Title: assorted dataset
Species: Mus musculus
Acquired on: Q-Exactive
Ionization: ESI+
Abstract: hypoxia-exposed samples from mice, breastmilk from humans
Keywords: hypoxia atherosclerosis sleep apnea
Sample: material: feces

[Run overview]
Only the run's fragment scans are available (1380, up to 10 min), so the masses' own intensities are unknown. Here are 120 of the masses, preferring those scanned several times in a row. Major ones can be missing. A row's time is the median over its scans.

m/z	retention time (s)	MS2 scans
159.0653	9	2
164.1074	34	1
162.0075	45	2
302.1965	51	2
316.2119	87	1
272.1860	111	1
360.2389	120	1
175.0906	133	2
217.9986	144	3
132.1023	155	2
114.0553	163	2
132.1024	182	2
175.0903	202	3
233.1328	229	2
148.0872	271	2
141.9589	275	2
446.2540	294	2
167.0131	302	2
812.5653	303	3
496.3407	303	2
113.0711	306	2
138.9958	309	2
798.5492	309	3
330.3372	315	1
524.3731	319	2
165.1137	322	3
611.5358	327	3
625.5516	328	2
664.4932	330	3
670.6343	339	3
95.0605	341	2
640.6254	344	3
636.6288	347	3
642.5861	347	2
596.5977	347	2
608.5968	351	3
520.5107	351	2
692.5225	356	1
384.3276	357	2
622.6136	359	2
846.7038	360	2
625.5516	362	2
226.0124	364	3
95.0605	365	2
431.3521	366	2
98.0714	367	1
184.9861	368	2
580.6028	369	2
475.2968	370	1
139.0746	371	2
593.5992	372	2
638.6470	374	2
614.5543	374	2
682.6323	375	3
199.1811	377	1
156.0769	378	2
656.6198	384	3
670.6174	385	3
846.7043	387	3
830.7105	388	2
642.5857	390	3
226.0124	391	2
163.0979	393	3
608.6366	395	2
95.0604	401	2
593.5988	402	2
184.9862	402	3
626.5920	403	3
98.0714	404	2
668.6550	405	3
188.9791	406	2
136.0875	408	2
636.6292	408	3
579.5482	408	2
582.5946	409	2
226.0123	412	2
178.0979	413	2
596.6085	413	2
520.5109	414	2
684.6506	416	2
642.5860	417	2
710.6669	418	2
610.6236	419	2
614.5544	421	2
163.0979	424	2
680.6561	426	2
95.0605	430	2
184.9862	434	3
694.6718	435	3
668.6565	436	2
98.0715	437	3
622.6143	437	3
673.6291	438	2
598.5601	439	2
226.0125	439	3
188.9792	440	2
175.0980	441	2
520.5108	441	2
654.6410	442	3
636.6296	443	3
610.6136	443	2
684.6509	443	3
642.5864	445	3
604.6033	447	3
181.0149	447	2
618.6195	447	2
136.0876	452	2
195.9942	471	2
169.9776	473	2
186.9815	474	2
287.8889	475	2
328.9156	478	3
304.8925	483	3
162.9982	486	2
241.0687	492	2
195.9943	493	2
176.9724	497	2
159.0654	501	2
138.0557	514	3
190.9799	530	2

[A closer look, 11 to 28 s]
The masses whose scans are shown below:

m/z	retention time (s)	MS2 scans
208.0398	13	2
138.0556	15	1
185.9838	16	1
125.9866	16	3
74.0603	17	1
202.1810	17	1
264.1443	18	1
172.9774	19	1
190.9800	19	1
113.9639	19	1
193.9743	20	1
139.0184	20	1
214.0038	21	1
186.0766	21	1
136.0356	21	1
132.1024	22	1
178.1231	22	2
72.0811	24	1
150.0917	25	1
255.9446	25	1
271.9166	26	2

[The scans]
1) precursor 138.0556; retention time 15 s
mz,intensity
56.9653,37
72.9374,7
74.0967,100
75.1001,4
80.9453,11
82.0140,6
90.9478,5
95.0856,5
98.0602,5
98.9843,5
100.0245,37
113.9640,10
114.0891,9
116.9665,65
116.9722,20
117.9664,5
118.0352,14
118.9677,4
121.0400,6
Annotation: The ion is C7H8NO2+. A better scan would help confirm this. Much of the strong signal is not assigned to this ion.

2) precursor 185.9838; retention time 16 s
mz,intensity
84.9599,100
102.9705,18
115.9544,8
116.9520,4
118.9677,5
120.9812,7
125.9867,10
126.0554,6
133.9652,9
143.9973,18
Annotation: Likely inorganic or metal-containing ion. Confidence 0.80.

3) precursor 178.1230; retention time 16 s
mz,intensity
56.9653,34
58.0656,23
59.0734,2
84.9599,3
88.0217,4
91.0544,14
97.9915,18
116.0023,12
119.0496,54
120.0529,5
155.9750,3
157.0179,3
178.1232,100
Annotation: Ion formula probably C11H16NO+. Confidence 0.71.
Candidates for C11H16NO [M]+, with the chance of each:
  trimethyl(phenacyl)azanium, C[N+](C)(C)CC(=O)c1ccccc1, p=0.10
  (2-formylphenyl)methyl-trimethylazanium, C[N+](C)(C)Cc1ccccc1C=O, p=0.07
  (3-formylphenyl)methyl-trimethylazanium, C[N+](C)(C)Cc1cccc(C=O)c1, p=0.06
  (4-formylphenyl)methyl-trimethylazanium, C[N+](C)(C)Cc1ccc(C=O)cc1, p=0.05
  something else, p=0.72
Annotated peaks:
  m/z 58.0656 C3H8N+
  m/z 91.0544 C7H7+ (loss of C4H9NO)
  m/z 119.0496 C8H7O+ (loss of C3H9N)
  m/z 178.1232 C11H16NO+ precursor

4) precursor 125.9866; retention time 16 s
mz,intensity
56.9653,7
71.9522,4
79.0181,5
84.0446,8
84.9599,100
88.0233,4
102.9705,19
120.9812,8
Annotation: Probably not a sample metabolite as such: calcium adduct ion, CaC3H4NO2+. Confidence 0.65.

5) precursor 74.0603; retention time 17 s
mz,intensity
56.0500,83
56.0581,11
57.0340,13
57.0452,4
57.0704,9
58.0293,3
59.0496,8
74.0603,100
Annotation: C3H8NO+; most likely C3H7NO as [M+H]+. No structure assigned. Confidence 0.89.
Candidates for C3H7NO [M+H]+, with the chance of each:
  Aminoacetone, CC(=O)CN, p=0.47
  something else, p=0.53
Annotated peaks:
  m/z 56.0500 C3H6N+ (loss of H2O)
  m/z 57.0340 C3H5O+ (loss of NH3)
  m/z 58.0293 C2H4NO+ (loss of CH4)
  m/z 74.0603 C3H8NO+ precursor

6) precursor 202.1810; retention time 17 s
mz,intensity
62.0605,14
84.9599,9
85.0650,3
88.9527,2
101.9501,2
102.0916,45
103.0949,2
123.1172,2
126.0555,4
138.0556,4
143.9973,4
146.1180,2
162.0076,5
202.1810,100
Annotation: Tentatively 4-Hydroxy-1-(2-hydroxyethyl)-2,2,6,6-tetramethylpiperidine, CC1(C)CC(O)CC(C)(C)N1CCO (C11H23NO2, [M+H]+). Confidence 0.53.
Candidates for C11H23NO2 [M+H]+, with the chance of each:
  4-Hydroxy-1-(2-hydroxyethyl)-2,2,6,6-tetramethylpiperidine, CC1(C)CC(O)CC(C)(C)N1CCO, p=0.53
  1-(2-hydroxyethyl)-2,2,5,5-tetramethylpiperidin-4-ol, CC1(C)CN(CCO)C(C)(C)CC1O, p=0.06
  1-hydroxy-2,2,6-trimethyl-6-propylpiperidin-4-ol, CCCC1(C)CC(O)CC(C)(C)N1O, p=0.06
  1-(2-hydroxyethyl)-2,2,5,6-tetramethylpiperidin-4-ol, CC1C(O)CC(C)(C)N(CCO)C1C, p=0.05
  1-(1-hydroxyethyl)-2,2,6,6-tetramethylpiperidin-4-ol, CC(O)N1C(C)(C)CC(O)CC1(C)C, p=0.04
  something else, p=0.26
Annotated peaks:
  m/z 62.0605 C2H8NO+
  m/z 85.0650 C5H9O+
  m/z 102.0916 C5H12NO+
  m/z 123.1172 C9H15+
  m/z 146.1180 C7H16NO2+ (loss of C4H8)
  m/z 202.1810 C11H24NO2+ precursor

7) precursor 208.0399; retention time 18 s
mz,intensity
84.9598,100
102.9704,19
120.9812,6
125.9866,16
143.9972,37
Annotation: Probably not a sample metabolite as such: calcium adduct ion, CaC7H10N3O2+. Confidence 0.80.

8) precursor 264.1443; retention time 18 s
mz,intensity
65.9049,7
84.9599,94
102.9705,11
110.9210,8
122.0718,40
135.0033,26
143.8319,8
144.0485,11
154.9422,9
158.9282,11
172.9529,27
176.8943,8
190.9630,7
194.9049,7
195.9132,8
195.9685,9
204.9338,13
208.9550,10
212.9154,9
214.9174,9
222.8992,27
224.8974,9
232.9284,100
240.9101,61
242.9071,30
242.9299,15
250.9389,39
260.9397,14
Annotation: Low-mass fragments fit 122.0718 C6H8N3+. Formula: undetermined. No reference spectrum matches.

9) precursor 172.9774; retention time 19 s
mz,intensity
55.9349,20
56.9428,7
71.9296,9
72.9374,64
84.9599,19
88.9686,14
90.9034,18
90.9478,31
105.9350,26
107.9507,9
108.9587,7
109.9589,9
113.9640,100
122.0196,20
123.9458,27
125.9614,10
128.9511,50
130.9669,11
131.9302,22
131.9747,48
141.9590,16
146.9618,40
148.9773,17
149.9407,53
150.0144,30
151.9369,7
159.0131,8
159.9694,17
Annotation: Likely inorganic or metal-containing ion. Confidence 0.80.

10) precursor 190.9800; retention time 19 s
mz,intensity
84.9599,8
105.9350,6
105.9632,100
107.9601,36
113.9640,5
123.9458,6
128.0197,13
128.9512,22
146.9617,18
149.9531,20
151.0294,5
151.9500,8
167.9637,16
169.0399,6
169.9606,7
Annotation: Likely inorganic or metal-containing ion. Confidence 0.80.

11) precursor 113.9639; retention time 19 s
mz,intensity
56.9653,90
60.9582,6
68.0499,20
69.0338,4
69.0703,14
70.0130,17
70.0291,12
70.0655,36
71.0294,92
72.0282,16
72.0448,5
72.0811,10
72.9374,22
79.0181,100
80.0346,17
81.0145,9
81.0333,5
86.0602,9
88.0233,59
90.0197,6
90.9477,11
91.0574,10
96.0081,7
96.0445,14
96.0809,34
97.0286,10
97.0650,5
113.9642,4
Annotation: Formula: undetermined. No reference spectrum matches.

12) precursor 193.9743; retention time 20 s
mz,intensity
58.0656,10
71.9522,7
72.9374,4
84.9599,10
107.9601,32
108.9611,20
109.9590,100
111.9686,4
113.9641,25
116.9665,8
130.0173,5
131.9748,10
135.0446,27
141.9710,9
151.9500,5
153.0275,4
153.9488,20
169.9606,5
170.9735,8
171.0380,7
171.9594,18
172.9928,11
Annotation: Likely inorganic or metal-containing ion. Confidence 0.80.

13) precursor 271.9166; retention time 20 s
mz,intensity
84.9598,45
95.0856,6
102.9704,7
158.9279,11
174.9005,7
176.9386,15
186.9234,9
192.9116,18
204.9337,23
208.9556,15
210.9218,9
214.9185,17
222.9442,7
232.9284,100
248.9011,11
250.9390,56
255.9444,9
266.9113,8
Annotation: Likely inorganic or metal-containing ion. Confidence 0.80.

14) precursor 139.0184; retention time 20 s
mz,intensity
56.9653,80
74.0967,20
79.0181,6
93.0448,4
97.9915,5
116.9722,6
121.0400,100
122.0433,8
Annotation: Probably not a sample metabolite as such: calcium adduct ion, CaC4H7N2O+. Confidence 0.92.

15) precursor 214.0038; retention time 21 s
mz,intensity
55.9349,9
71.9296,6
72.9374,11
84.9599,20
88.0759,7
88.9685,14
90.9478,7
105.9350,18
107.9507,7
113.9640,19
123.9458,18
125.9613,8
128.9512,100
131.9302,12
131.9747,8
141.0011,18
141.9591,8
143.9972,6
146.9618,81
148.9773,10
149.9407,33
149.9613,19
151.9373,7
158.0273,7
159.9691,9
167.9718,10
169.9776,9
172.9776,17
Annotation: Likely inorganic or metal-containing ion. Confidence 0.80.

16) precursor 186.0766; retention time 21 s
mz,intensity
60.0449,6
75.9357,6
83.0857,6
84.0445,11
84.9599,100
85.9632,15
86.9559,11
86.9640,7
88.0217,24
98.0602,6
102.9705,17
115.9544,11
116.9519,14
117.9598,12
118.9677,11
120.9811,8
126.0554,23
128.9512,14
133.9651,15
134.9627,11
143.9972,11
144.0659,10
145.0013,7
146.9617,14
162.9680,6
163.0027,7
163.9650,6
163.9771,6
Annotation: Ion formula probably C8H12NO4+. Another ion of the same compound would help confirm this. Much of the strong signal is not assigned to this ion.

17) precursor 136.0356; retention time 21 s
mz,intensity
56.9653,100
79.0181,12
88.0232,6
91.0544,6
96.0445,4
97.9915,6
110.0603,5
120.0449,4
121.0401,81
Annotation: Low-mass fragments fit 91.0544 C7H7+. Formula: undetermined. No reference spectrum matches.

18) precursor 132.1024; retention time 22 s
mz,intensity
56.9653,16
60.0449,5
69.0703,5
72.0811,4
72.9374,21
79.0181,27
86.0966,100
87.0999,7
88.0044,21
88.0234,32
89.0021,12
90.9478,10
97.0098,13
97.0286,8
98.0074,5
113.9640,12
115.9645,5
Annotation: C6H14NO2+; most likely C6H13NO2 as [M+H]+. No structure assigned. Much of the strong signal is not assigned to this ion.

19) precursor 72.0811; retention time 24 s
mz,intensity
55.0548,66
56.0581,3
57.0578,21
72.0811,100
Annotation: Ion formula probably C4H10N+. Confidence 0.87.
Annotated peaks:
  m/z 55.0548 C4H7+ (loss of NH3)
  m/z 72.0811 C4H10N+ precursor

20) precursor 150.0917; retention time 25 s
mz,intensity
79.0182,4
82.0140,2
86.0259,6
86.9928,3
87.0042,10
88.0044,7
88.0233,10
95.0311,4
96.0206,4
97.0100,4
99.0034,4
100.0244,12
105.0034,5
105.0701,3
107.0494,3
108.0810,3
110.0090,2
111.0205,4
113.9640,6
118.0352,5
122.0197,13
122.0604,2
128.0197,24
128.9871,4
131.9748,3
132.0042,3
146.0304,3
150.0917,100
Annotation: Ion formula probably C9H12NO+. This spectrum alone may not be enough to confirm it.

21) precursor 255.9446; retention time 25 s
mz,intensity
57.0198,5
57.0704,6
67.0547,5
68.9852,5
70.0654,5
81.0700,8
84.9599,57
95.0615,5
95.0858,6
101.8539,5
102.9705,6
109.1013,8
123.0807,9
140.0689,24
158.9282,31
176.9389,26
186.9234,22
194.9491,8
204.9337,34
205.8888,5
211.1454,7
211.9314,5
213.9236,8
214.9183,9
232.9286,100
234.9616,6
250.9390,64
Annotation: Likely inorganic or metal-containing ion. Confidence 0.80.

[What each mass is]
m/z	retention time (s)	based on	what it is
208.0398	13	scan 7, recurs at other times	probably a calcium adduct ion (perhaps background, or a peak's tail)
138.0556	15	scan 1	probably C7H8NO2+ (the spectrum may be mixed)
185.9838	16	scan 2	probably an inorganic or metal-containing ion
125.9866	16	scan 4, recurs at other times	probably a calcium adduct ion (perhaps background, or a peak's tail)
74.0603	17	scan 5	probably C3H7NO [M+H]+
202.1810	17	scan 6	tentatively 4-Hydroxy-1-(2-hydroxyethyl)-2,2,6,6-tetramethylpiperidine, C11H23NO2 [M+H]+, usually a lab contaminant
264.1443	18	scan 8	not assigned
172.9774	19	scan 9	probably an inorganic or metal-containing ion
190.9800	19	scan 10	probably an inorganic or metal-containing ion
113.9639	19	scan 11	not assigned
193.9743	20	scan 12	probably an inorganic or metal-containing ion
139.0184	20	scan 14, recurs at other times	probably a calcium adduct ion (perhaps background, or a peak's tail)
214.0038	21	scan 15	probably an inorganic or metal-containing ion
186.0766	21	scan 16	tentatively C8H12NO4+ (the spectrum may be mixed)
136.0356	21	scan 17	not assigned
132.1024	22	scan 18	probably C6H13NO2 [M+H]+ (the spectrum may be mixed)
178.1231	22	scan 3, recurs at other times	tentatively C11H16NO+ (perhaps background, or a peak's tail)
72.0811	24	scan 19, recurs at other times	tentatively C4H10N+ (perhaps background, or a peak's tail)
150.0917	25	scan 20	tentatively C9H12NO+
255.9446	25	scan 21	probably an inorganic or metal-containing ion
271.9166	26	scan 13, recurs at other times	probably an inorganic or metal-containing ion (perhaps background, or a peak's tail)